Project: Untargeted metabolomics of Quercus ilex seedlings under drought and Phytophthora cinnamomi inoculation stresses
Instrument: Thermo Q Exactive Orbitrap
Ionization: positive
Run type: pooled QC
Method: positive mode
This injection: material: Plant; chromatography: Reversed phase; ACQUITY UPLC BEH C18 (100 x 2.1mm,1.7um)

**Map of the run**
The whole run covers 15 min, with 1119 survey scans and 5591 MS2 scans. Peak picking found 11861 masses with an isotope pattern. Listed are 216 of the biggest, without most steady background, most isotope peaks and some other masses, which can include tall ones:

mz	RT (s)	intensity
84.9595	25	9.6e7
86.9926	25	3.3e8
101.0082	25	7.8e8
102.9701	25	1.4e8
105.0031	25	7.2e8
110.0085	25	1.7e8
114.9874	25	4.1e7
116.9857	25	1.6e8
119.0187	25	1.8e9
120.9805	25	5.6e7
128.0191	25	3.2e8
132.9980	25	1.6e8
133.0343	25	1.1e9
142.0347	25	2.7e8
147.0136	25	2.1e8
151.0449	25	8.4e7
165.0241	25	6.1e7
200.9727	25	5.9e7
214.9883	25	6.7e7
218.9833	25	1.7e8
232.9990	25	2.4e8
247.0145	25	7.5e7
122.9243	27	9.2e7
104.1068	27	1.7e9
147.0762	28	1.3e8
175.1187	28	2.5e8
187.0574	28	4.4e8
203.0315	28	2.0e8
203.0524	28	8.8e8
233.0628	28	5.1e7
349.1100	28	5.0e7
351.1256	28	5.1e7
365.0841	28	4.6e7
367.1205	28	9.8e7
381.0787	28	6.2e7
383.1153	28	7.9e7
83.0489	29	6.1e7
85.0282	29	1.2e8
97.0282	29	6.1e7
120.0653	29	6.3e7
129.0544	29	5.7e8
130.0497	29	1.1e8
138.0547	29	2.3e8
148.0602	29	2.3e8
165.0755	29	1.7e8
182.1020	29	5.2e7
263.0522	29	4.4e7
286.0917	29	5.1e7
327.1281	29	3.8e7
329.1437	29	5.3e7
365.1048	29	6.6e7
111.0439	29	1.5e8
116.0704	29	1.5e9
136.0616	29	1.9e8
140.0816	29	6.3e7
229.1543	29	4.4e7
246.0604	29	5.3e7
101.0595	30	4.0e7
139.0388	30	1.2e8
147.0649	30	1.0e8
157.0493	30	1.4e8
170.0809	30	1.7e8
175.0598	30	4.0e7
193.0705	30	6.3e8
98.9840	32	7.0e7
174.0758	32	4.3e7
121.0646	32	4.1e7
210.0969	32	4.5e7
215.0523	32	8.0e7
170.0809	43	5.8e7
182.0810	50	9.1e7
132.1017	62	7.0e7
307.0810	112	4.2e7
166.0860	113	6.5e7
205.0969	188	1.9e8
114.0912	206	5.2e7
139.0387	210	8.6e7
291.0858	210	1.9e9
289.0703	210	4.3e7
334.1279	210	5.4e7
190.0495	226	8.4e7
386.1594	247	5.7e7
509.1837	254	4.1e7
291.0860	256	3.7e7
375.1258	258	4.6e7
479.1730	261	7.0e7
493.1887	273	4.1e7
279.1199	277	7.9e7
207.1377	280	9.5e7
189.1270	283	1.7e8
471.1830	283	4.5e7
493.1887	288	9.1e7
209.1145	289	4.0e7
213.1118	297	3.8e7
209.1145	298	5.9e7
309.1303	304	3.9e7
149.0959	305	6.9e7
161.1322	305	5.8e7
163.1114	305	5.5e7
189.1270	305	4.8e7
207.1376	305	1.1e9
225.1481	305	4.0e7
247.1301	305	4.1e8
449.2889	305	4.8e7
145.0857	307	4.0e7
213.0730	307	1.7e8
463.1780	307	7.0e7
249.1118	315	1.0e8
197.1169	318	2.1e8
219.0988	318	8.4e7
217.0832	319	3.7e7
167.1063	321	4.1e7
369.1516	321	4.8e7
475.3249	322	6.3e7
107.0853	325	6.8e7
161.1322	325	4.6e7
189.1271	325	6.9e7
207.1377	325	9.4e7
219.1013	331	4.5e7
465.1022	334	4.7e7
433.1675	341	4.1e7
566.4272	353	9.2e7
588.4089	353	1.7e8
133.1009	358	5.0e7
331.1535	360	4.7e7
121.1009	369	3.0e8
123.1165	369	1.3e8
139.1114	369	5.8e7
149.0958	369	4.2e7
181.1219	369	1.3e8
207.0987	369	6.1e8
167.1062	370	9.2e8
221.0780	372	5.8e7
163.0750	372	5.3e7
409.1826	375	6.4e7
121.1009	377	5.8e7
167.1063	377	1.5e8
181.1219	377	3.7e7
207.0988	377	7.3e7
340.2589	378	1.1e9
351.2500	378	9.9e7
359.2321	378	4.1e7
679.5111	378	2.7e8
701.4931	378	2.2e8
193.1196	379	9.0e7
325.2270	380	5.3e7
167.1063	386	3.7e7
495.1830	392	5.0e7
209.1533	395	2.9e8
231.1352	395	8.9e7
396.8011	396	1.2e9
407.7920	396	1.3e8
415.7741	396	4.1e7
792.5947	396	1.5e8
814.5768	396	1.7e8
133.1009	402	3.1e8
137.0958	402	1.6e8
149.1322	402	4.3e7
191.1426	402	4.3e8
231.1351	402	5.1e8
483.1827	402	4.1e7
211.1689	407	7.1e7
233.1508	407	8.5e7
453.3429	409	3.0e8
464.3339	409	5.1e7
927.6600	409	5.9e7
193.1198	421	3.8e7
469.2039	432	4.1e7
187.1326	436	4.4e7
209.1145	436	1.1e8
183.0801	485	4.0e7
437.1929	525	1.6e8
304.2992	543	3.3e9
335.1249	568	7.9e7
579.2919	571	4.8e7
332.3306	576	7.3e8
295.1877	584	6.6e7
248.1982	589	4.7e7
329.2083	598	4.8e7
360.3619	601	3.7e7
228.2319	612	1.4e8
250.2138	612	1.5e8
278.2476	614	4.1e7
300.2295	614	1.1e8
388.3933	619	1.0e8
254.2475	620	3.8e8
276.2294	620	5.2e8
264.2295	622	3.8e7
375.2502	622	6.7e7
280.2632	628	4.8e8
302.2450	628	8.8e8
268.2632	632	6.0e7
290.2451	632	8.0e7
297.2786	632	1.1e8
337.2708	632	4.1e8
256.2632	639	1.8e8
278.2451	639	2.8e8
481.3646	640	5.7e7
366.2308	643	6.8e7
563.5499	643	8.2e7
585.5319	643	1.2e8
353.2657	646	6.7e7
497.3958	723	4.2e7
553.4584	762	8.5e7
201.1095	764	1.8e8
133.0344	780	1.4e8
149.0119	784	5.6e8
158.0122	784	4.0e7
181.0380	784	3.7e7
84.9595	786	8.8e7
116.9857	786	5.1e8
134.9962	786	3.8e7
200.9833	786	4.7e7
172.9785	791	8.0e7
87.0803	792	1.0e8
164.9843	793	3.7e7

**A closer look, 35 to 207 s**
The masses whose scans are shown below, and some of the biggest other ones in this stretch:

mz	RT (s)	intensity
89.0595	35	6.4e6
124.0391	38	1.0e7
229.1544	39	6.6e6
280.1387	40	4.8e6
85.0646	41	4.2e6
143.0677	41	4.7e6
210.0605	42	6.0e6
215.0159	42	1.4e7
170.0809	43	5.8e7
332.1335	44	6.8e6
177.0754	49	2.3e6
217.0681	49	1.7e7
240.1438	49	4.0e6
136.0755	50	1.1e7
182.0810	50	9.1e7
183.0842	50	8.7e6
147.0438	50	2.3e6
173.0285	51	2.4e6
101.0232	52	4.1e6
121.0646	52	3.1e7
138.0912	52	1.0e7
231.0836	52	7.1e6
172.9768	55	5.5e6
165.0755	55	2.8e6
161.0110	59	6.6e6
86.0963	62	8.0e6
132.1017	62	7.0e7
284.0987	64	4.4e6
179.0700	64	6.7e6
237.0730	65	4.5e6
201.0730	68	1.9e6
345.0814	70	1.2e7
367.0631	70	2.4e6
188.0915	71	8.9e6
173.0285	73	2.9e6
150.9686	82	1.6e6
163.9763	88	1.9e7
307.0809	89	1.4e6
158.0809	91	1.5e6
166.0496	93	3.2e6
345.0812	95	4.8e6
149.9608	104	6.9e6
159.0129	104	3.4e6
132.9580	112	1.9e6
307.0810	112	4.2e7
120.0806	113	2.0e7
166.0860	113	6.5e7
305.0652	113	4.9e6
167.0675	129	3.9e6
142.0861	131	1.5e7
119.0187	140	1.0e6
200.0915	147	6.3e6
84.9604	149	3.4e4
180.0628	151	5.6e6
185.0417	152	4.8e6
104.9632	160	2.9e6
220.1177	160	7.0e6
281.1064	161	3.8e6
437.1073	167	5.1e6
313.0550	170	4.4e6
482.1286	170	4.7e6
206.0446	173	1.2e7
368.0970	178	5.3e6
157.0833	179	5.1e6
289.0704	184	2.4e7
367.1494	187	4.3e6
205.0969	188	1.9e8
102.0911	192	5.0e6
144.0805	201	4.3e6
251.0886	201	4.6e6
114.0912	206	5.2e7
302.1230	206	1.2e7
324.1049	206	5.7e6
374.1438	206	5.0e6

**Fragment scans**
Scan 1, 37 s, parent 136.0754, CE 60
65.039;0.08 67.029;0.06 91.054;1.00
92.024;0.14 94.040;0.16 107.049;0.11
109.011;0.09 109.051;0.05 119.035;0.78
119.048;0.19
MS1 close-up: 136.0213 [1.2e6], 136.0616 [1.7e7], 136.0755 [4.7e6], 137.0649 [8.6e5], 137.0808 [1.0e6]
The ion is C8H10NO+. Possibly formed in the source.
Assigned peaks:
  65.039 = C5H5+ (loss of C3H5NO)
  91.054 = C7H7+ (loss of CH3NO)
  107.049 = C7H7O+ (loss of CH3N)
  119.048 = C8H7O+ (loss of NH3)

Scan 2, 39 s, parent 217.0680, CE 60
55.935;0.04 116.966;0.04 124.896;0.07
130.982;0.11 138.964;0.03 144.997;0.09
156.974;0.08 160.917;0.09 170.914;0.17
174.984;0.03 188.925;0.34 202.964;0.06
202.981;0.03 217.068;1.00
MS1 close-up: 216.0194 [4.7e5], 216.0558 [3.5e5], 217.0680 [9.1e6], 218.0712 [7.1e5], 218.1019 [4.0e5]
Best ion formula, uncertain: C7H14NaO6+. This spectrum alone may not be enough to confirm it.

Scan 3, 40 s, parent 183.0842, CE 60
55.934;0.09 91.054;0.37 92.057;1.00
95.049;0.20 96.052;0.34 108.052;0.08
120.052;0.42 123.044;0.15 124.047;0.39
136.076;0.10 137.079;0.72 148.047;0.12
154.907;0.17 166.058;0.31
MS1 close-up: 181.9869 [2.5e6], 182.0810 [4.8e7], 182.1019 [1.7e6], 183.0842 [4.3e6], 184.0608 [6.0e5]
The ion is C9H12NO3+. The selected precursor is its M+1 isotope peak.

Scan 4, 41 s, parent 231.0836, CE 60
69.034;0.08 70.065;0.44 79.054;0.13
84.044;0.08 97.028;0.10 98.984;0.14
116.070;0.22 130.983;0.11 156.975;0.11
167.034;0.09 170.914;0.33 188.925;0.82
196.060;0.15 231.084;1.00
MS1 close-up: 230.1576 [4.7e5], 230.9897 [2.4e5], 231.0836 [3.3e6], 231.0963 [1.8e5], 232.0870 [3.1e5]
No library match. Formula: undetermined. Low-mass fragments fit 84.044 C4H6NO+, 79.054 C6H7+, 70.065 C4H8N+, 69.034 C4H5O+. Often a marker: 70.065 (proline immonium); isomers are possible.

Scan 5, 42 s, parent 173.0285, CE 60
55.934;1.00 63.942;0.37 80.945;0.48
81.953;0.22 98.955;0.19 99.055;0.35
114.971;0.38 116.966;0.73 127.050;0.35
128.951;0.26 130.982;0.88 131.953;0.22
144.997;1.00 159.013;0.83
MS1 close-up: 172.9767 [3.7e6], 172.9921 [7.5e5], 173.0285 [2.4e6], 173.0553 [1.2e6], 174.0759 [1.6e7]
Reads as inorganic or metal-containing ion. The spectrum may be mixed.

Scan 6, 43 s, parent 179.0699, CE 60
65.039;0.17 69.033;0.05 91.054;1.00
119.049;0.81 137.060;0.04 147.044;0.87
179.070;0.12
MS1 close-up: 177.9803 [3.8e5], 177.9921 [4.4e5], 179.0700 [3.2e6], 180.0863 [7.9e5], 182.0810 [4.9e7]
Tentatively Methyl 4-hydroxycinnamate, COC(=O)C=Cc1ccc(O)cc1 (C10H10O3, [M+H]+).
Assigned peaks:
  65.039 = C5H5+
  69.033 = C4H5O+
  91.054 = C7H7+ (loss of C3H4O3)
  119.049 = C8H7O+ (loss of C2H4O2)
  137.060 = C8H9O2+ (loss of C2H2O)
  147.044 = C9H7O2+ (loss of CH4O)
  179.070 = C10H11O3+ precursor
Structure candidates for C10H10O3 [M+H]+, most likely first:
  0.52 Methyl 4-hydroxycinnamate, COC(=O)C=Cc1ccc(O)cc1
  0.48 not listed

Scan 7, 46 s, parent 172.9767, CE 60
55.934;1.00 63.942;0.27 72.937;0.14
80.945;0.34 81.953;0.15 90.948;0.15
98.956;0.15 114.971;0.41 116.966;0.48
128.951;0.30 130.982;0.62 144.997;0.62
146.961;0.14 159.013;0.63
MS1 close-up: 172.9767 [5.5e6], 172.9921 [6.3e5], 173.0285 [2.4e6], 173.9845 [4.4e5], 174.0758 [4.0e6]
Reads as inorganic or metal-containing ion.

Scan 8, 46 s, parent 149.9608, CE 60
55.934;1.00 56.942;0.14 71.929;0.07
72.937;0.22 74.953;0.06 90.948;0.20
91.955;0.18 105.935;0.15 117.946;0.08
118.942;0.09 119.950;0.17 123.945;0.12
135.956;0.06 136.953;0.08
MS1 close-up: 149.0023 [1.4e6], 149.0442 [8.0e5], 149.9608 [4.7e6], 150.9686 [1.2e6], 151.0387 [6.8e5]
Reads as inorganic or metal-containing ion.

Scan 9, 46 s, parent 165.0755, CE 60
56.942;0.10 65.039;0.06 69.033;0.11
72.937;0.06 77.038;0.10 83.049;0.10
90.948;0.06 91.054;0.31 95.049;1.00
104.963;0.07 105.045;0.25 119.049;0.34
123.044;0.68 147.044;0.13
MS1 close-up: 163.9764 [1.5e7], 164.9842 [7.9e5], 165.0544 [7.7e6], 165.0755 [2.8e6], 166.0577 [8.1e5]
Likely formula C6H12O5 ([M+H]+, ion C6H13O5+). Some main peaks are unassigned, so the spectrum may be mixed. The spectrum may be mixed.

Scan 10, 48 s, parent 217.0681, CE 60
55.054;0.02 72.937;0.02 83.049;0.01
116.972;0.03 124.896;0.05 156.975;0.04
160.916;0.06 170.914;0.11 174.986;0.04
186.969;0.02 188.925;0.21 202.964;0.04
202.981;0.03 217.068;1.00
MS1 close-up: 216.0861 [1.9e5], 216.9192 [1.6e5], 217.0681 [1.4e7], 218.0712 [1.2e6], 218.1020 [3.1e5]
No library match. Formula: undetermined. Low-mass fragments fit 55.054 C4H7+.

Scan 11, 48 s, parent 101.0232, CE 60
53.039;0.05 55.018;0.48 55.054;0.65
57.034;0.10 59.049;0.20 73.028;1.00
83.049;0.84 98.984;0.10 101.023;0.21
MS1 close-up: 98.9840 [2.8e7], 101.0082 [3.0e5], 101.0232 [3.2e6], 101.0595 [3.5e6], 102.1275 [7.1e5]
Likely formula C4H4O3 ([M+H]+, ion C4H5O3+). The spectrum may be mixed.

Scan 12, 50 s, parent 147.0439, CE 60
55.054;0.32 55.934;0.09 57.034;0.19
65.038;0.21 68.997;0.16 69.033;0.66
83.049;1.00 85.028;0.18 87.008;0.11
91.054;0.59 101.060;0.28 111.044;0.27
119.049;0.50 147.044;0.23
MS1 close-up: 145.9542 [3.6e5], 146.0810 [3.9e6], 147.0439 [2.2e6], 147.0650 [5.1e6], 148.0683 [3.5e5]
Best ion formula, uncertain: C9H7O2+. Possibly formed in the source. The spectrum may be mixed.

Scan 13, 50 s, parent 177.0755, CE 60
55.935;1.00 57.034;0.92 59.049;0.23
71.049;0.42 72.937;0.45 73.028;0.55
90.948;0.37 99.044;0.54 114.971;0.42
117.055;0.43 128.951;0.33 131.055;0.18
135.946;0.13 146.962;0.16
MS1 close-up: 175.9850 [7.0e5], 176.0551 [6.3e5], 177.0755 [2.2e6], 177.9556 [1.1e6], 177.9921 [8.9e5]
Likely formula C7H12O5 ([M+H]+, ion C7H13O5+).

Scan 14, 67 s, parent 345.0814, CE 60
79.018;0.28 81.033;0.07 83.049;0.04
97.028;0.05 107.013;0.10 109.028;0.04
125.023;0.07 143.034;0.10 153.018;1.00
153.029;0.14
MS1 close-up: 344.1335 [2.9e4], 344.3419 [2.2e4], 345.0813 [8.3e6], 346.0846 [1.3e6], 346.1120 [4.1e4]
Likely Theogallin, O=C(OC1CC(O)(C(=O)O)CC(O)C1O)c1cc(O)c(O)c(O)c1 (C14H16O10, [M+H]+). Likely class: Organooxygen compounds.
Assigned peaks:
  79.018 = C5H3O+
  81.033 = C5H5O+
  83.049 = C5H7O+
  97.028 = C5H5O2+
  109.028 = C6H5O2+
  125.023 = C6H5O3+ (*c1cc(O)c(O)c(O)c1)
  143.034 = C6H7O4+
  153.018 = C7H5O4+ (*C(=O)c1cc(O)c(O)c(O)c1)
Structure candidates for C14H16O10 [M+H]+, most likely first:
  0.72 Theogallin, O=C(OC1CC(O)(C(=O)O)CC(O)C1O)c1cc(O)c(O)c(O)c1
  0.11 4-O-Galloylquinic acid, O=C(OC1C(O)CC(O)(C(=O)O)CC1O)c1cc(O)c(O)c(O)c1
  0.10 O=C(OC1(C(=O)O)CC(O)C(O)C(O)C1)c1cc(O)c(O)c(O)c1
  0.04 O=C(O)C1(O)CC(O)C(O)C(O)(C(=O)c2cc(O)c(O)c(O)c2)C1
  0.03 not listed

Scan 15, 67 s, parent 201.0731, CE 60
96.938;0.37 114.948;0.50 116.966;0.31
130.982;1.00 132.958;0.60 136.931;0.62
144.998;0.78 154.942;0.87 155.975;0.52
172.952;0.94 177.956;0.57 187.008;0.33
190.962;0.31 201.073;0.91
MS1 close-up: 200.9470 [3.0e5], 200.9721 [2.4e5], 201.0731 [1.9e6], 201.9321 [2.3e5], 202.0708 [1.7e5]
Best ion formula, uncertain: C7H14NaO5+. Some main peaks are unassigned, so the spectrum may be mixed.

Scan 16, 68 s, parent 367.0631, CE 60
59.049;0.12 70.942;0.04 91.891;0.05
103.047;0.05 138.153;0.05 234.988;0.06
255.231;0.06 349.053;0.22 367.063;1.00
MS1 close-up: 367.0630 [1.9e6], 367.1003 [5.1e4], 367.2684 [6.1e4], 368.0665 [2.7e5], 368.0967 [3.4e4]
Appears at about the same time as scan 14, and the two masses fit one molecule, C14H16O10, as [M+H]+ there and [M+Na]+ here. [M+Na]+ of C14H16O10; a weak lead is Theogallin, O=C(OC1CC(O)(C(=O)O)CC(O)C1O)c1cc(O)c(O)c(O)c1 or something close to it. A better scan would help confirm this.
Assigned peaks:
  59.049 = C3H7O+
  349.053 = C14H14NaO9+ (loss of H2O)
  367.063 = C14H16NaO10+ precursor
Structure candidates for C14H16O10 [M+Na]+, most likely first:
  0.35 Theogallin, O=C(OC1CC(O)(C(=O)O)CC(O)C1O)c1cc(O)c(O)c(O)c1
  0.65 not listed

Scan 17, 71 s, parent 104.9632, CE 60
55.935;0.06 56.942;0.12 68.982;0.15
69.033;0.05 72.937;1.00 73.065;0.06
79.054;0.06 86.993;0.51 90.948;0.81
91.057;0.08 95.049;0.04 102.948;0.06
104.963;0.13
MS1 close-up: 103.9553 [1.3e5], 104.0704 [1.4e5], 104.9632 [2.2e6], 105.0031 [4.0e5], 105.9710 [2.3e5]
Reads as inorganic or metal-containing ion.

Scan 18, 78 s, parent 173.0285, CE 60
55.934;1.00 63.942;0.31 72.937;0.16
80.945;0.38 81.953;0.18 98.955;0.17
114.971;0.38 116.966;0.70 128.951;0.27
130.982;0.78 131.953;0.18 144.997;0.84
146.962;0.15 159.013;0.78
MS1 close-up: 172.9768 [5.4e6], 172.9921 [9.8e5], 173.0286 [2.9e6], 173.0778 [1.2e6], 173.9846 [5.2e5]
Reads as inorganic or metal-containing ion. The spectrum may be mixed.

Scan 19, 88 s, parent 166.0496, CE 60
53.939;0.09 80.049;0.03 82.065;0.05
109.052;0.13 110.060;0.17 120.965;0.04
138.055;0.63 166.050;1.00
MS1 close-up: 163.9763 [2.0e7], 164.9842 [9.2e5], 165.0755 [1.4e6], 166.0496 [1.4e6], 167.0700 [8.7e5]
Likely formula C8H7NO3 ([M+H]+, ion C8H8NO3+).
Assigned peaks:
  80.049 = C5H6N+ (loss of C3H2O3)
  82.065 = C5H8N+ (loss of C3O3)
  109.052 = C6H7NO+•
  110.060 = C6H8NO+ (loss of C2O2)
  138.055 = C7H8NO2+ (loss of CO)
  166.050 = C8H8NO3+ precursor

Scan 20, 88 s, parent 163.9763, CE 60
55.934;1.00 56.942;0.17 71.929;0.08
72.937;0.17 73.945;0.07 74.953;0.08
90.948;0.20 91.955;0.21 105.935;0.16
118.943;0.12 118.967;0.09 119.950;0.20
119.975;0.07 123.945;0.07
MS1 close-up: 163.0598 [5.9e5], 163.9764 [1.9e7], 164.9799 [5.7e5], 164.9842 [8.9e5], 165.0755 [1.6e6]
Reads as inorganic or metal-containing ion.

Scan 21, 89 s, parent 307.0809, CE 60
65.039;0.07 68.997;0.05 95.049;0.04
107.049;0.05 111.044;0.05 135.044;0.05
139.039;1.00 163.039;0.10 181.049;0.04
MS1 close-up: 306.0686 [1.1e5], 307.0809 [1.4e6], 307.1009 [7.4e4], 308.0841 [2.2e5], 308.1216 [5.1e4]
C15H14O7, [M+H]+: Epigallocatechin or an isomer (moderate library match). Oc1cc(O)c2c(c1)OC(c1cc(O)c(O)c(O)c1)C(O)C2. (Phenylpropanoids and polyketides > Flavonoids).
Assigned peaks:
  95.049 = C6H7O+
  111.044 = C6H7O2+
  135.044 = C8H7O2+
  139.039 = C7H7O3+
  163.039 = C9H7O3+
  181.049 = C9H9O4+

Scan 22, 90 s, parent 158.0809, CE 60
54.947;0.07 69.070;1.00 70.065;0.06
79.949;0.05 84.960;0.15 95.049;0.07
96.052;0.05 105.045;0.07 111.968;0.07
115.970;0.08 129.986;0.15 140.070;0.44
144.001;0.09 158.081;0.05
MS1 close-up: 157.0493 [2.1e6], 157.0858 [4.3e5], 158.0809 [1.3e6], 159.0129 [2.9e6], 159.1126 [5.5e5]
Likely formula C7H11NO3 ([M+H]+, ion C7H12NO3+).
Assigned peaks:
  69.070 = C5H9+ (loss of C2H3NO3)
  70.065 = C4H8N+ (loss of C3H4O3)
  95.049 = C6H7O+ (loss of CH5NO2)
  140.070 = C7H10NO2+ (loss of H2O)
  158.081 = C7H12NO3+ precursor

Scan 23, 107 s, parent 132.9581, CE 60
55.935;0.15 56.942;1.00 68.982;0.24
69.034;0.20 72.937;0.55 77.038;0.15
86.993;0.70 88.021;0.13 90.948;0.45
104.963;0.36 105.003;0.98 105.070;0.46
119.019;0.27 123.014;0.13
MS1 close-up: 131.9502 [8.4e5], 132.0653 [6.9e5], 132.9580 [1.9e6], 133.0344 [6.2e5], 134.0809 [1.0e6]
Probably not a sample metabolite as such: iron adduct ion, FeC2H5O3+.

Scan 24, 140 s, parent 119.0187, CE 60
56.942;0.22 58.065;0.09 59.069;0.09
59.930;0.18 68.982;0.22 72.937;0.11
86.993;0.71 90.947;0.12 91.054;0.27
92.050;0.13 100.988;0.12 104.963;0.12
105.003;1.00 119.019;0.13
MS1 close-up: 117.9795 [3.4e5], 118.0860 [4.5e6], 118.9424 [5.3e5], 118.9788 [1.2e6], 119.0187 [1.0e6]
Probably not a sample metabolite as such: magnesium adduct ion, MgC2H7O4+. The spectrum may be mixed.

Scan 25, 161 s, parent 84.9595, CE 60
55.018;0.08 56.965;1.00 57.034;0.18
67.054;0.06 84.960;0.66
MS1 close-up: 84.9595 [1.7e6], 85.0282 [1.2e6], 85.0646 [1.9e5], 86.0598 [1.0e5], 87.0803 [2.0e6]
Reads as inorganic or metal-containing ion.

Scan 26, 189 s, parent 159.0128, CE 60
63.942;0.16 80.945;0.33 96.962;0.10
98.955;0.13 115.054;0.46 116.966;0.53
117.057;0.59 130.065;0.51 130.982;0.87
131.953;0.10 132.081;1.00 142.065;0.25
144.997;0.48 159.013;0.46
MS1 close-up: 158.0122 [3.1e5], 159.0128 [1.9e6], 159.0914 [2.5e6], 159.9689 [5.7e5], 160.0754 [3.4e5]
Reads as inorganic or metal-containing ion. A better scan would help confirm this. The spectrum may be mixed.

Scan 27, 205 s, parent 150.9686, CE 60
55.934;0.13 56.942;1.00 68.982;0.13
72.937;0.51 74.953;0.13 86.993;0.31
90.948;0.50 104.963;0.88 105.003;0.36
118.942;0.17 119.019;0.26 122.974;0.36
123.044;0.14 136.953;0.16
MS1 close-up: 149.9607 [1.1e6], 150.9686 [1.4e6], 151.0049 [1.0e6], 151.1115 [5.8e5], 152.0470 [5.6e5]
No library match. Formula: undetermined. Losses from the precursor: CO to 122.974, CH2O2 to 104.963, C2H4O2 to 90.948. The spectrum may be mixed.

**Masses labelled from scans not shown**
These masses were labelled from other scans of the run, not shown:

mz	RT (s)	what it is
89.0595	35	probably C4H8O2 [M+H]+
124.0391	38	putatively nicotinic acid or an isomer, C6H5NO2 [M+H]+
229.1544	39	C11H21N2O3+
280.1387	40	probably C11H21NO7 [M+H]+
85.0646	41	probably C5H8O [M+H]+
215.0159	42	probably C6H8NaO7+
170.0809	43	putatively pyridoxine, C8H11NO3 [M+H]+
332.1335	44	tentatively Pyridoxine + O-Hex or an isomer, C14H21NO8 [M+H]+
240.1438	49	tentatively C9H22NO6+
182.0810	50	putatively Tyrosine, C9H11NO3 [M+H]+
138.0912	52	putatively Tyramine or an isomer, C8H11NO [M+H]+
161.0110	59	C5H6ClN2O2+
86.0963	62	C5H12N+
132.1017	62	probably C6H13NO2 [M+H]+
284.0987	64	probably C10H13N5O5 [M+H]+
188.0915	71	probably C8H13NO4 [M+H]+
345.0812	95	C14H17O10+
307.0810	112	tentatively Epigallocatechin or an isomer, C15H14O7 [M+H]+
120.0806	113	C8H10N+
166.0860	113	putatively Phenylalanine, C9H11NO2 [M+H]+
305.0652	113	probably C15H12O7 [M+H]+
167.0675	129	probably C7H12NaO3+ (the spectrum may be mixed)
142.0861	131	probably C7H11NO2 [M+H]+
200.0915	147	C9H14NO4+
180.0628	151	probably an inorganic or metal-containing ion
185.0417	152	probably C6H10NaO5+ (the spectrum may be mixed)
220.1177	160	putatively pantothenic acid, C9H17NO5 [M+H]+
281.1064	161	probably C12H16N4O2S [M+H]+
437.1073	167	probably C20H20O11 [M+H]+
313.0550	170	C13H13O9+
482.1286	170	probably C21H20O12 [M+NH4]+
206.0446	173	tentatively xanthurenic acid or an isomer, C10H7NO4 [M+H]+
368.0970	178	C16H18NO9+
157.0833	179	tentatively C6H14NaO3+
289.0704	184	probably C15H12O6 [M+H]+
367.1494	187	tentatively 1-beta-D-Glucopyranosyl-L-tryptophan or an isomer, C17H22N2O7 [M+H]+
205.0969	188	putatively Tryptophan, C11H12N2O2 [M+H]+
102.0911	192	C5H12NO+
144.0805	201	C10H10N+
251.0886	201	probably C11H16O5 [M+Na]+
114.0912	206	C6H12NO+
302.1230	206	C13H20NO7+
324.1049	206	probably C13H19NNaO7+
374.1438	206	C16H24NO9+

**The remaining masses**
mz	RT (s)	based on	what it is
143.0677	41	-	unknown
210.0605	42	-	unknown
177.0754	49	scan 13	probably C7H12O5 [M+H]+
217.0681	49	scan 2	tentatively C7H14NaO6+
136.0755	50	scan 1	C8H10NO+
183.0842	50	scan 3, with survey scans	probably an isotope peak of 182.0810
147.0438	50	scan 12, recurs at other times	tentatively C9H7O2+ (the spectrum may be mixed) (perhaps background, or a peak's tail)
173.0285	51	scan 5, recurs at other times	probably an inorganic or metal-containing ion (perhaps background, or a peak's tail)
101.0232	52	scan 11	probably C4H4O3 [M+H]+ (the spectrum may be mixed)
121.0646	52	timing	probably [M+H-NH3]+ of the molecule that gives 138.0912 (putatively Tyramine or an isomer)
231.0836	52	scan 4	unknown
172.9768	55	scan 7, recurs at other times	probably an inorganic or metal-containing ion (perhaps background, or a peak's tail)
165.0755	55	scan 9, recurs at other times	probably C6H12O5 [M+H]+ (the spectrum may be mixed) (perhaps background, or a peak's tail)
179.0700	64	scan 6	tentatively Methyl 4-hydroxycinnamate, C10H10O3 [M+H]+
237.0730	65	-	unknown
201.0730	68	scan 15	tentatively C7H14NaO5+ (the spectrum may be mixed)
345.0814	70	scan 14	likely Theogallin, C14H16O10 [M+H]+
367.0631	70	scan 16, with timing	probably [M+Na]+ of the molecule that gives 345.0814 (likely Theogallin)
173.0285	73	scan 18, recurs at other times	probably an inorganic or metal-containing ion (perhaps background, or a peak's tail)
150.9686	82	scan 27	unknown
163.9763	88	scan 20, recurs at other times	probably an inorganic or metal-containing ion (perhaps background, or a peak's tail)
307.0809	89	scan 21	tentatively Epigallocatechin or an isomer, C15H14O7 [M+H]+
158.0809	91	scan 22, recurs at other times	probably C7H11NO3 [M+H]+ (perhaps background, or a peak's tail)
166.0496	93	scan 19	probably C8H7NO3 [M+H]+
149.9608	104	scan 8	probably an inorganic or metal-containing ion
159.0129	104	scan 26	probably an inorganic or metal-containing ion
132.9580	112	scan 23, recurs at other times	probably an iron adduct ion (perhaps background, or a peak's tail)
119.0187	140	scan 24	probably a magnesium adduct ion
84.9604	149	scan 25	probably an inorganic or metal-containing ion
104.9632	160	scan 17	probably an inorganic or metal-containing ion

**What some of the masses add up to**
- At 52 s, 2 masses probably come from one molecule, putatively Tyramine or an isomer (C8H11NO): 138.0912 [M+H]+ and 121.0646 [M+H-NH3]+.
- At 70 s, 2 masses probably come from one molecule, likely Theogallin (C14H16O10): 345.0814 [M+H]+ and 367.0631 [M+Na]+.